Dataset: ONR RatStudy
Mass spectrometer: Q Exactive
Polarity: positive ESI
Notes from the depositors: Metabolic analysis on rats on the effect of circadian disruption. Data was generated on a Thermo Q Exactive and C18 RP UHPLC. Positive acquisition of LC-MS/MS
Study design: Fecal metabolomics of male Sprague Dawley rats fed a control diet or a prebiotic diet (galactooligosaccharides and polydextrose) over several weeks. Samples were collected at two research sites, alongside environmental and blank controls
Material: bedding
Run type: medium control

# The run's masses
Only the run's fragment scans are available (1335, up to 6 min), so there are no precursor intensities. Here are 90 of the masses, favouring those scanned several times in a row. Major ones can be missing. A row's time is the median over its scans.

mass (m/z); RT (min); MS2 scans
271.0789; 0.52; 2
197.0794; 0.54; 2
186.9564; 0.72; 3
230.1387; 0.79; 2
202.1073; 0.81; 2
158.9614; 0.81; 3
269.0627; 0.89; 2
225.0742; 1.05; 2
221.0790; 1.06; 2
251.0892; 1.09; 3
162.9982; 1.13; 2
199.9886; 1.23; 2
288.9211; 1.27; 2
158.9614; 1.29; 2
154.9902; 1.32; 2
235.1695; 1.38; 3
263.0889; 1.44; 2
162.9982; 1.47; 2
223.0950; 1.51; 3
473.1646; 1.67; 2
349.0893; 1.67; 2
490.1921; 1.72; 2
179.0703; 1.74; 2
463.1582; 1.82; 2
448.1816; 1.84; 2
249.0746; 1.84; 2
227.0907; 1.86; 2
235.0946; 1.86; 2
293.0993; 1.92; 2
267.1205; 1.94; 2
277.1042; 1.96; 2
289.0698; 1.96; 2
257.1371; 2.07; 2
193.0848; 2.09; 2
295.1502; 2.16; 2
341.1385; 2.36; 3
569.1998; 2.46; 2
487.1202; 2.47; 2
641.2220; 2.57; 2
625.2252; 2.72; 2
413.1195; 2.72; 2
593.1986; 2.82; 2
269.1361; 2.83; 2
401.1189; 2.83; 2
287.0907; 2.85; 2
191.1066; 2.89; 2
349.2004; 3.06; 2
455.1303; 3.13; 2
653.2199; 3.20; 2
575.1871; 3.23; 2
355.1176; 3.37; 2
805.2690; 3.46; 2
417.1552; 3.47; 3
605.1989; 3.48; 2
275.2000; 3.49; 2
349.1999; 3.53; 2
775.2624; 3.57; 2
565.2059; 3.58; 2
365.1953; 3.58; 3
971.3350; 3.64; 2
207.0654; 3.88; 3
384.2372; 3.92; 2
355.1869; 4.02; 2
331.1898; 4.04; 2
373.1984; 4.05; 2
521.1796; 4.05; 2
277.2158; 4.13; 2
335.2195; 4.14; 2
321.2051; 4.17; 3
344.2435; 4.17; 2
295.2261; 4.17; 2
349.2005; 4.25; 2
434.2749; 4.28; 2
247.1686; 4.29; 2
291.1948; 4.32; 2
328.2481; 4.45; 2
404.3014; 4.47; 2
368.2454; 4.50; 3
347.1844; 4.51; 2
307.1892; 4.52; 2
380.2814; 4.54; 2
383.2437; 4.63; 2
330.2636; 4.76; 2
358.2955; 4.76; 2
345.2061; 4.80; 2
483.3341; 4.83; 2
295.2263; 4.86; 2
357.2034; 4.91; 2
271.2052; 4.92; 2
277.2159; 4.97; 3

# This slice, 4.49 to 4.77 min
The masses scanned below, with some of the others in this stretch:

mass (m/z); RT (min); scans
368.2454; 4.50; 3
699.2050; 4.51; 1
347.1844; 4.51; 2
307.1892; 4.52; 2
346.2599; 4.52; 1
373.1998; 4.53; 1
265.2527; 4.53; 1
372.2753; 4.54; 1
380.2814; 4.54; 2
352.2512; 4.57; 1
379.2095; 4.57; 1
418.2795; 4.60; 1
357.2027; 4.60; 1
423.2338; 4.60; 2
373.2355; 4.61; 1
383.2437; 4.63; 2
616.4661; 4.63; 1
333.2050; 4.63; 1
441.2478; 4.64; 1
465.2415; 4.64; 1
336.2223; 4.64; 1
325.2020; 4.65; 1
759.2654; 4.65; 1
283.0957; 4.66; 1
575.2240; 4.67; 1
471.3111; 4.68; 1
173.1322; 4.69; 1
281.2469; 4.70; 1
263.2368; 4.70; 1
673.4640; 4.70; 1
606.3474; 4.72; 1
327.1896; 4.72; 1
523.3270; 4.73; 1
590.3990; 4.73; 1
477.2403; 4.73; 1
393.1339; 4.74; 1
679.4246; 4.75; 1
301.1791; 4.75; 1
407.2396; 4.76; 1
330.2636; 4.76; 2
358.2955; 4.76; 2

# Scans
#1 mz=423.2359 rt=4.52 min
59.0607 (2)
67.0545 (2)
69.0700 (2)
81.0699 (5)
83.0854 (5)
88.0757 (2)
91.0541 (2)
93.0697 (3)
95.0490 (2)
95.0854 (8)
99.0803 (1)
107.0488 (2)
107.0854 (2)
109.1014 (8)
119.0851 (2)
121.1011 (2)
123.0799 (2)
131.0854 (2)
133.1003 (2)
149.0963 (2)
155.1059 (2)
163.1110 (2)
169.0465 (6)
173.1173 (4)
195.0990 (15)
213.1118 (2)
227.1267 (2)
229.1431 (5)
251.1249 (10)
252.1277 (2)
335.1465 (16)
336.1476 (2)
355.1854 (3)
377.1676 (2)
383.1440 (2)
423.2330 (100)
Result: C21H36NaO7+; most likely C21H36O7 as [M+Na]+. No structure assigned. Estimated probability 0.79.
Fragment ions:
  m/z 67.0545 C5H7+
  m/z 69.0700 C5H9+
  m/z 81.0699 C6H9+
  m/z 83.0854 C6H11+
  m/z 91.0541 C7H7+
  m/z 93.0697 C7H9+
  m/z 95.0490 C6H7O+
  m/z 95.0854 C7H11+
  m/z 99.0803 C6H11O+
  m/z 107.0488 C7H7O+
  m/z 107.0854 C8H11+
  m/z 109.1014 C8H13+
  m/z 119.0851 C9H11+
  m/z 121.1011 C9H13+
  m/z 123.0799 C8H11O+
  m/z 131.0854 C10H11+
  m/z 133.1003 C10H13+
  m/z 149.0963 C10H13O+
  m/z 155.1059 C9H15O2+
  m/z 163.1110 C11H15O+
  m/z 169.0465 C6H10NaO4+
  m/z 173.1173 C9H17O3+
  m/z 195.0990 C9H16NaO3+
  m/z 213.1118 C11H17O4+
  m/z 229.1431 C12H21O4+
  m/z 251.1249 C12H20NaO4+
  m/z 335.1465 C16H24NaO6+ (C5H12O lost)
  m/z 423.2330 C21H36NaO7+ precursor

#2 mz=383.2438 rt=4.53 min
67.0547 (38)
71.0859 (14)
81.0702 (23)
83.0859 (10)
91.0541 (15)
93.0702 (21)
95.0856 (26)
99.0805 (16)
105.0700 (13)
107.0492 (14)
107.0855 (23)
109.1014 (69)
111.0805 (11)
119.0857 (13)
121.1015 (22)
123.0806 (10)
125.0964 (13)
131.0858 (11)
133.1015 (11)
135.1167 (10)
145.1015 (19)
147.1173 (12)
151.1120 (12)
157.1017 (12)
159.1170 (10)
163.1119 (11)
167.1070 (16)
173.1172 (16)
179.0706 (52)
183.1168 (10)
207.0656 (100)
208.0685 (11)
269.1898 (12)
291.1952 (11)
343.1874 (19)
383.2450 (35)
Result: Appears at about the same time as scan 1, and the two masses fit one molecule, C21H36O7, as [M+Na]+ there and [M+H-H2O]+ here. Without that clue: By mass alone: 159.1170 C12H15+, 157.1017 C12H13+, 151.1120 C10H15O+, 147.1173 C11H15+, 145.1015 C11H13+, 135.1167 C10H15+, 133.1015 C10H13+, 131.0858 C10H11+, 125.0964 C8H13O+, 121.1015 C9H13+, 119.0857 C9H11+, 109.1014 C8H13+, 107.0855 C8H11+, 105.0700 C8H9+, 95.0856 C7H11+, 93.0702 C7H9+, 91.0541 C7H7+, 83.0859 C6H11+, 81.0702 C6H9+, 71.0859 C5H11+, 67.0547 C5H7+. Possible markers: 91.0541 (benzyl or tropylium). Formula candidates: C21H35O6+ 0.50. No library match.

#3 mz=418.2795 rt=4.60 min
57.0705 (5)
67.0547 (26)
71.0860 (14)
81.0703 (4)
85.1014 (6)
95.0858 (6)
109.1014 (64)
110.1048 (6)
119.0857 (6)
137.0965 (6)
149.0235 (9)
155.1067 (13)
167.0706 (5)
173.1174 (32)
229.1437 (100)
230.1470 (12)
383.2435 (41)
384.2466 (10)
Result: Appears at about the same time as scan 1, and the two masses fit one molecule, C21H36O7, as [M+Na]+ there and [M+NH4]+ here. The ion is then C21H40NO7+.
Fragment ions:
  m/z 57.0705 C4H9+
  m/z 67.0547 C5H7+
  m/z 71.0860 C5H11+
  m/z 81.0703 C6H9+
  m/z 85.1014 C6H13+
  m/z 95.0858 C7H11+
  m/z 109.1014 C8H13+
  m/z 119.0857 C9H11+
  m/z 137.0965 C9H13O+
  m/z 149.0235 C8H5O3+
  m/z 155.1067 C9H15O2+
  m/z 167.0706 C9H11O3+
  m/z 173.1174 C9H17O3+
  m/z 229.1437 C12H21O4+
  m/z 383.2435 C21H35O6+ (H2O + NH3 lost)

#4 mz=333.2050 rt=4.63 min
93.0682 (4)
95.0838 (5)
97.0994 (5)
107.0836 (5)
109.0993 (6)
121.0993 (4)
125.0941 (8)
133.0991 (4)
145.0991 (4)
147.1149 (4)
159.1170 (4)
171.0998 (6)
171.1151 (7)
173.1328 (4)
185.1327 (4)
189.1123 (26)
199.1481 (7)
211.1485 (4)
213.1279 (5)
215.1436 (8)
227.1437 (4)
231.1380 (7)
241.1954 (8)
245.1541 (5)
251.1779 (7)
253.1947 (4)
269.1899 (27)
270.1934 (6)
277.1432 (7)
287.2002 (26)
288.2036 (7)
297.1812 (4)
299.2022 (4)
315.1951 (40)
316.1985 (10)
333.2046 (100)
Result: C20H29O4+; most likely C20H28O4 as [M+H]+. No structure assigned. Estimated probability 0.74.
Structure candidates for C20H28O4 [M+H]+, most likely first:
  C=C1CCC2C(C)(CO)C(O)CCC2(C)C1C=CC1=CCOC1=O, p=0.07
  C=C1CC23CCC1CC2C1(C)CCCC2(CO)C(=O)OC(C21)C3O, p=0.03
  7beta,18-Dihydroxykaurenolide, C=C1CC23CC1CCC2C1(C)CCCC2(CO)C(=O)OC(C21)C3O, p=0.03
  other, p=0.87
Fragment ions:
  m/z 159.1170 C12H15+
  m/z 173.1328 C13H17+
  m/z 185.1327 C14H17+
  m/z 189.1123 C9H17O4+
  m/z 199.1481 C15H19+
  m/z 211.1485 C16H19+
  m/z 213.1279 C15H17O+
  m/z 215.1436 C15H19O+
  m/z 227.1437 C16H19O+
  m/z 231.1380 C15H19O2+
  m/z 241.1954 C18H25+ (C2H4O4 lost)
  m/z 245.1541 C16H21O2+ (C4H8O2 lost)
  m/z 253.1947 C19H25+ (CH4O4 lost)
  m/z 269.1899 C19H25O+ (CH2O2 + H2O lost)
  m/z 277.1432 C16H21O4+ (C4H8 lost)
  m/z 287.2002 C19H27O2+ (CH2O2 lost)
  m/z 315.1951 C20H27O3+ (H2O lost)
  m/z 333.2046 C20H29O4+ precursor

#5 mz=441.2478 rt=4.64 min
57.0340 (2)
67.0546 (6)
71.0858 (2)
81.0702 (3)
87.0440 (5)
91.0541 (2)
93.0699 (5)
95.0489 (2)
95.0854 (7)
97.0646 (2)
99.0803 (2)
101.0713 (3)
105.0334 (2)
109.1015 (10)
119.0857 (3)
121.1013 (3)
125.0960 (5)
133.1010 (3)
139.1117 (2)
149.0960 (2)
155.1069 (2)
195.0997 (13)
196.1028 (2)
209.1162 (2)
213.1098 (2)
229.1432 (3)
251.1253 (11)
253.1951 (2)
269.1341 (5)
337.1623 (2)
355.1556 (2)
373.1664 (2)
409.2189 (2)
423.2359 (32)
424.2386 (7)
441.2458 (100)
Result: Losses from the precursor: H2O to 423.2359. By mass alone: 155.1069 C9H15O2+, 133.1010 C10H13+, 121.1013 C9H13+, 119.0857 C9H11+, 109.1015 C8H13+, 101.0713 C4H9N2O+, 95.0854 C7H11+, 93.0699 C7H9+, 91.0541 C7H7+, 87.0440 C4H7O2+, 81.0702 C6H9+, 71.0858 C5H11+, 67.0546 C5H7+, 57.0340 C3H5O+. Formula candidates: C22H34N4NaO4+ 0.09. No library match.

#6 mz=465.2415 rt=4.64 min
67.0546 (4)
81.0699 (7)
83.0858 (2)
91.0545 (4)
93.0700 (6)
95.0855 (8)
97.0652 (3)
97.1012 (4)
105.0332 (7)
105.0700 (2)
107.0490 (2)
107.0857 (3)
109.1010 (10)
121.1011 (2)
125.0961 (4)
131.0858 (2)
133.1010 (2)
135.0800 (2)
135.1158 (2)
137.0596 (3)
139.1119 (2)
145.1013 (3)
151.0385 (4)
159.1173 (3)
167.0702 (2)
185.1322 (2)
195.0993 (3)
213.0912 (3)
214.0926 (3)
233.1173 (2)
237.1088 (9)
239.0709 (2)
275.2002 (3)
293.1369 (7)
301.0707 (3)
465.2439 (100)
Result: By mass alone: 159.1173 C12H15+, 145.1013 C11H13+, 133.1010 C10H13+, 131.0858 C10H11+, 121.1011 C9H13+, 109.1010 C8H13+, 107.0857 C8H11+, 105.0700 C8H9+, 97.1012 C7H13+, 97.0652 C6H9O+, 95.0855 C7H11+, 93.0700 C7H9+, 91.0545 C7H7+, 83.0858 C6H11+, 81.0699 C6H9+, 67.0546 C5H7+. Possible markers: 91.0545 (benzyl or tropylium). No formula scored well. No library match.

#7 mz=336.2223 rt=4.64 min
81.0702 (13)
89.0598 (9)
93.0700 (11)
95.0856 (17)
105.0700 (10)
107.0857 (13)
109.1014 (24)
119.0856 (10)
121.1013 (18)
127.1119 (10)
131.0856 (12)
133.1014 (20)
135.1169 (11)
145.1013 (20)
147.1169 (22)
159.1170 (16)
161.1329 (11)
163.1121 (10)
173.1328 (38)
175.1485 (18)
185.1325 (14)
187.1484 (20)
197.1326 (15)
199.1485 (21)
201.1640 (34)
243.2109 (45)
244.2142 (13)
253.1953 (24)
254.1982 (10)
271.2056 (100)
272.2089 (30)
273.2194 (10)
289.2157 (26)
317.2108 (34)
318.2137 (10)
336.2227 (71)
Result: By mass alone: 173.1328 C13H17+, 161.1329 C12H17+, 159.1170 C12H15+, 145.1013 C11H13+, 135.1169 C10H15+, 133.1014 C10H13+, 131.0856 C10H11+, 121.1013 C9H13+, 119.0856 C9H11+, 109.1014 C8H13+, 107.0857 C8H11+, 105.0700 C8H9+, 95.0856 C7H11+, 93.0700 C7H9+, 89.0598 C4H9O2+, 81.0702 C6H9+. No formula scored well. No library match.

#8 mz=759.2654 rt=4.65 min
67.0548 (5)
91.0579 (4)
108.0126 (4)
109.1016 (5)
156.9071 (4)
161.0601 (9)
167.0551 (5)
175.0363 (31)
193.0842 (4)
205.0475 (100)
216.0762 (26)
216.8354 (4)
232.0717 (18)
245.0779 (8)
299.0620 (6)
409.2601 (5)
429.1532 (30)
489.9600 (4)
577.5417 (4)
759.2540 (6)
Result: By mass alone: 109.1016 C8H13+, 67.0548 C5H7+. No formula scored well. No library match.

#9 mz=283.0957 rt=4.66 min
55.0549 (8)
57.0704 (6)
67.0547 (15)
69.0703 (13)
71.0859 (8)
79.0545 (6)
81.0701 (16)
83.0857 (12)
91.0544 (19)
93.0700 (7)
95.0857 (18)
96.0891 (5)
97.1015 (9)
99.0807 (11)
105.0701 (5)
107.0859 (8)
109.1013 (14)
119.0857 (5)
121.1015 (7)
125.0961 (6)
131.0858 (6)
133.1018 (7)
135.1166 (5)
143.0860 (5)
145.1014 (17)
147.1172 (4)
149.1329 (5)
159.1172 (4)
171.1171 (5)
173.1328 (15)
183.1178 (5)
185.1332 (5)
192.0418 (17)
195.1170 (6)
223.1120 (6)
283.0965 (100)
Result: C17H15O4+; most likely C17H14O4 as [M+H]+. No structure assigned.

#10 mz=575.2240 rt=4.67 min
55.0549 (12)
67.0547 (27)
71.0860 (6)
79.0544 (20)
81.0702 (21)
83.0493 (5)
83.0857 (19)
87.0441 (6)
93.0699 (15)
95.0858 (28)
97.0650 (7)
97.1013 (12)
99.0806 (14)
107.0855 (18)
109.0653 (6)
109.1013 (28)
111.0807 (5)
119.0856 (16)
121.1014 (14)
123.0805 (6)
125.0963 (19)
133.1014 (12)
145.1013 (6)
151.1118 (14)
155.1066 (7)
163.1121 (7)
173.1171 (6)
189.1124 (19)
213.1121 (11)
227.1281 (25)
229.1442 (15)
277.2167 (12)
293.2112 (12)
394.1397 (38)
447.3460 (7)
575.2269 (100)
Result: By mass alone: 163.1121 C11H15O+, 145.1013 C11H13+, 133.1014 C10H13+, 125.0963 C8H13O+, 121.1014 C9H13+, 119.0856 C9H11+, 111.0807 C7H11O+, 109.1013 C8H13+, 109.0653 C7H9O+, 107.0855 C8H11+, 97.1013 C7H13+, 97.0650 C6H9O+, 95.0858 C7H11+, 93.0699 C7H9+, 87.0441 C4H7O2+, 83.0857 C6H11+, 81.0702 C6H9+, 79.0544 C6H7+, 71.0860 C5H11+, 67.0547 C5H7+, 55.0549 C4H7+. Formula candidates: C31H36NaO9+ 0.08. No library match.

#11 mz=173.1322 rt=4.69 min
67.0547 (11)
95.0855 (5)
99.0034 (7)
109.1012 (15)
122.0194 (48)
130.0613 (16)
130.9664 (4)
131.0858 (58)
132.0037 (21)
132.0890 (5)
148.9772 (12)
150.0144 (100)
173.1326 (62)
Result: Composition C13H17+; not identified further. Some main peaks are unassigned, so the spectrum may be mixed.

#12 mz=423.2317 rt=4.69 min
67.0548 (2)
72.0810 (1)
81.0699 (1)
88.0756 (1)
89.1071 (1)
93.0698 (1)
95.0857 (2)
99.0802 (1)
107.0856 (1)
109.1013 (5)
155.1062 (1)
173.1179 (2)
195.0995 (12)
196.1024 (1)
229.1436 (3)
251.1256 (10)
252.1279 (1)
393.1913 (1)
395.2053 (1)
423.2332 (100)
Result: Best ion formula, uncertain: C21H36NaO7+.
Fragment ions:
  m/z 67.0548 C5H7+
  m/z 81.0699 C6H9+
  m/z 93.0698 C7H9+
  m/z 95.0857 C7H11+
  m/z 99.0802 C6H11O+
  m/z 107.0856 C8H11+
  m/z 109.1013 C8H13+
  m/z 155.1062 C9H15O2+
  m/z 173.1179 C9H17O3+
  m/z 195.0995 C9H16NaO3+
  m/z 229.1436 C12H21O4+
  m/z 251.1256 C12H20NaO4+
  m/z 395.2053 C19H32NaO7+ (C2H4 lost)
  m/z 423.2332 C21H36NaO7+ precursor

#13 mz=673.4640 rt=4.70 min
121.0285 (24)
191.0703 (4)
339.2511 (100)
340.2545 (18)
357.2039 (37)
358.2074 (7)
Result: Formula candidates: C33H70O11P+ 0.13. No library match.

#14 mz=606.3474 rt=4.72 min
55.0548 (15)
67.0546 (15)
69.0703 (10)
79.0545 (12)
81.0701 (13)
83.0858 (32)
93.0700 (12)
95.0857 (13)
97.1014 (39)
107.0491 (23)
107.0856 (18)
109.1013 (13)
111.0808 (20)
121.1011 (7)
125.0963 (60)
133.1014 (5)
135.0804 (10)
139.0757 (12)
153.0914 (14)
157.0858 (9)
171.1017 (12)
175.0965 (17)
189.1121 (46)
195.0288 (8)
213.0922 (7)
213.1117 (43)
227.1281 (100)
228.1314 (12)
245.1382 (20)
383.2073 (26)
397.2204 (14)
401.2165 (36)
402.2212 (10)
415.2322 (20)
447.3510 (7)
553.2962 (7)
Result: Best ion formula, uncertain: C29H52NO12+.
Fragment ions:
  m/z 55.0548 C4H7+
  m/z 67.0546 C5H7+
  m/z 69.0703 C5H9+
  m/z 79.0545 C6H7+
  m/z 81.0701 C6H9+
  m/z 83.0858 C6H11+
  m/z 93.0700 C7H9+
  m/z 95.0857 C7H11+
  m/z 97.1014 C7H13+
  m/z 107.0491 C7H7O+
  m/z 107.0856 C8H11+
  m/z 109.1013 C8H13+
  m/z 111.0808 C7H11O+
  m/z 121.1011 C9H13+
  m/z 125.0963 C8H13O+
  m/z 133.1014 C10H13+
  m/z 135.0804 C9H11O+
  m/z 139.0757 C8H11O2+
  m/z 153.0914 C9H13O2+
  m/z 157.0858 C8H13O3+
  m/z 171.1017 C9H15O3+
  m/z 175.0965 C8H15O4+
  m/z 189.1121 C9H17O4+
  m/z 195.0288 C9H7O5+
  m/z 213.0922 C14H13O2+
  m/z 213.1117 C11H17O4+
  m/z 227.1281 C12H19O4+
  m/z 245.1382 C12H21O5+
  m/z 383.2073 C20H31O7+
  m/z 397.2204 C21H33O7+
  m/z 401.2165 C20H33O8+
  m/z 415.2322 C21H35O8+

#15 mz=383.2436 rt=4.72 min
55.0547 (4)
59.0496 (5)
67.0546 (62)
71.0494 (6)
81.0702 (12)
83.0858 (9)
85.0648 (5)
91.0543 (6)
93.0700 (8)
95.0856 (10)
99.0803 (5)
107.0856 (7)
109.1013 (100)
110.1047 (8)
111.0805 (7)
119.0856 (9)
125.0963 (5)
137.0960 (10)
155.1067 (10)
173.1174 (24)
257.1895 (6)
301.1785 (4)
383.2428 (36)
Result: This mass peaks at the same time as that of scan 1, and the two masses fit one molecule, C21H36O7, as [M+Na]+ there and [M+H-H2O]+ here. Without that clue: Formula candidates: C21H35O6+ 0.53. Under C21H35O6+: fragments: 301.1785 C19H25O3+, 257.1895 C18H25O+, 173.1174 C9H17O3+, 155.1067 C9H15O2+, 137.0960 C9H13O+, 125.0963 C8H13O+, 119.0856 C9H11+, 111.0805 C7H11O+, 109.1013 C8H13+, 107.0856 C8H11+, 99.0803 C6H11O+, 95.0856 C7H11+, 93.0700 C7H9+, 91.0543 C7H7+, 85.0648 C5H9O+, 83.0858 C6H11+, 81.0702 C6H9+, 71.0494 C4H7O+, 67.0546 C5H7+, 59.0496 C3H7O+, 55.0547 C4H7+. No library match.

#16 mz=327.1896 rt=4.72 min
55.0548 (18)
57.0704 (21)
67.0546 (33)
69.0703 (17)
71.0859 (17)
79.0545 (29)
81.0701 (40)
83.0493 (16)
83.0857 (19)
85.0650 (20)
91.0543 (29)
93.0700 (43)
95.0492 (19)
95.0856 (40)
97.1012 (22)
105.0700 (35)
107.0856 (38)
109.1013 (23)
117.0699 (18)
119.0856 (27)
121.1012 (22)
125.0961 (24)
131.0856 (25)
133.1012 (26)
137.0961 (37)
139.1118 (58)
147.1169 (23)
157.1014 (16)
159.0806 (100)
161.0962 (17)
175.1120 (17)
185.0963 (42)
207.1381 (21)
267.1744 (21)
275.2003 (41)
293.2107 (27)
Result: By mass alone: 157.1014 C12H13+, 147.1169 C11H15+, 133.1012 C10H13+, 131.0856 C10H11+, 121.1012 C9H13+, 119.0856 C9H11+, 117.0699 C9H9+, 109.1013 C8H13+, 107.0856 C8H11+, 105.0700 C8H9+, 97.1012 C7H13+, 95.0856 C7H11+, 93.0700 C7H9+, 91.0543 C7H7+, 85.0650 C5H9O+, 83.0857 C6H11+, 81.0701 C6H9+, 79.0545 C6H7+, 71.0859 C5H11+, 69.0703 C5H9+, 67.0546 C5H7+, 57.0704 C4H9+, 55.0548 C4H7+. Possible markers: 91.0543 (benzyl or tropylium). Formula candidates: C16H27N2O5+ 0.09. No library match.

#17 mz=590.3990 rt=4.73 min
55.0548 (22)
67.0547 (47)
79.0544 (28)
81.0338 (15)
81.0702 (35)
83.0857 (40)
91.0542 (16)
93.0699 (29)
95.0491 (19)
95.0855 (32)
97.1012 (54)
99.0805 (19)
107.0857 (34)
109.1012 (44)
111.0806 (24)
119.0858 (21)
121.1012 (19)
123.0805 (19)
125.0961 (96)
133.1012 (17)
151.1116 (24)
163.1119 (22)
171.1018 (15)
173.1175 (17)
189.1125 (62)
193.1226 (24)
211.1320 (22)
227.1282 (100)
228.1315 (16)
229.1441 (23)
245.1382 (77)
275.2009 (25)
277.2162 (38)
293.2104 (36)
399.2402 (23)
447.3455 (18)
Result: By mass alone: 133.1012 C10H13+, 121.1012 C9H13+, 119.0858 C9H11+, 111.0806 C7H11O+, 109.1012 C8H13+, 107.0857 C8H11+, 97.1012 C7H13+, 95.0855 C7H11+, 93.0699 C7H9+, 91.0542 C7H7+, 83.0857 C6H11+, 81.0702 C6H9+, 81.0338 C5H5O+, 79.0544 C6H7+, 67.0547 C5H7+, 55.0548 C4H7+. Possible markers: 91.0542 (benzyl or tropylium). No formula scored well. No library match.

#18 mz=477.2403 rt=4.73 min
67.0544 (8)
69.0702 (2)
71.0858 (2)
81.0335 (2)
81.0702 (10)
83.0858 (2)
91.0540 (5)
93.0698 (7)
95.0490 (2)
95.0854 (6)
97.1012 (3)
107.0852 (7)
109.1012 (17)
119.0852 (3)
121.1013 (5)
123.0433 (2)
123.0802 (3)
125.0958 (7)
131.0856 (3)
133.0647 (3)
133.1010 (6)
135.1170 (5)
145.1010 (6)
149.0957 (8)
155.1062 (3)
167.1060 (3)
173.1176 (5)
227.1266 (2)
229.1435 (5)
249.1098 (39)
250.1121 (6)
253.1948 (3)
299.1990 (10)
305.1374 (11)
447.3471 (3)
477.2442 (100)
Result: By mass alone: 173.1176 C9H17O3+, 145.1010 C11H13+, 135.1170 C10H15+, 133.1010 C10H13+, 131.0856 C10H11+, 121.1013 C9H13+, 119.0852 C9H11+, 109.1012 C8H13+, 107.0852 C8H11+, 97.1012 C7H13+, 95.0854 C7H11+, 93.0698 C7H9+, 91.0540 C7H7+, 83.0858 C6H11+, 81.0702 C6H9+, 71.0858 C5H11+, 69.0702 C5H9+, 67.0544 C5H7+. No formula scored well. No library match.

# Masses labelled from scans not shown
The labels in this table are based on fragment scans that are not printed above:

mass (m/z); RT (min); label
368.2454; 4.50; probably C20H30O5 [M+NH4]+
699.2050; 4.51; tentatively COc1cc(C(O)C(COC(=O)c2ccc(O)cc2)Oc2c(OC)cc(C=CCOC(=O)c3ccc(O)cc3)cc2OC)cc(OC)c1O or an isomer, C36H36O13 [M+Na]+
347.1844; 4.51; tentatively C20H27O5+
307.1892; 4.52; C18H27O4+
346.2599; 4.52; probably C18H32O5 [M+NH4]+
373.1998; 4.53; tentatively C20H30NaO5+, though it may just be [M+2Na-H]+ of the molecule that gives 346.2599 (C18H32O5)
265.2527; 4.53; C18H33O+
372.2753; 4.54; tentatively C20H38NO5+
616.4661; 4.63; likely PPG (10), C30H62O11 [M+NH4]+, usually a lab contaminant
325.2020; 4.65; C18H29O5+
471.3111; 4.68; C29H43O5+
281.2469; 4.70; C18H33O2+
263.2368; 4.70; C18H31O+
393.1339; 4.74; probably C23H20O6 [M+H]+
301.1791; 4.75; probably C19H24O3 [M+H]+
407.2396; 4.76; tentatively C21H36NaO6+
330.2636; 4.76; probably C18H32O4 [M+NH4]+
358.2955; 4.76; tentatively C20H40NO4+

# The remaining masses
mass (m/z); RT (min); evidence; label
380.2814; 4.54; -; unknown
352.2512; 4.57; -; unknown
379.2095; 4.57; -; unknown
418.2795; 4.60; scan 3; tentatively C21H40NO7+
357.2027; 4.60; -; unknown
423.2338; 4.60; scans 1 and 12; probably C21H36O7 [M+Na]+
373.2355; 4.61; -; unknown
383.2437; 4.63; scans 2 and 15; unknown
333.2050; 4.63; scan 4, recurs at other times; probably C20H28O4 [M+H]+ (perhaps background, or a peak's tail)
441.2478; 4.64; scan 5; unknown
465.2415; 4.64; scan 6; unknown
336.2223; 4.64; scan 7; unknown
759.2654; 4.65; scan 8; unknown
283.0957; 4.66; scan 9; probably C17H14O4 [M+H]+
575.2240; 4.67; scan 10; unknown
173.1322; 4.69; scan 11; probably C13H17+ (the spectrum may be mixed)
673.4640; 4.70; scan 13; unknown
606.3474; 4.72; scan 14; tentatively C29H52NO12+
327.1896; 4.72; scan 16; unknown
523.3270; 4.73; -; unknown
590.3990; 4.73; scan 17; unknown
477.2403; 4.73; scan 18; unknown
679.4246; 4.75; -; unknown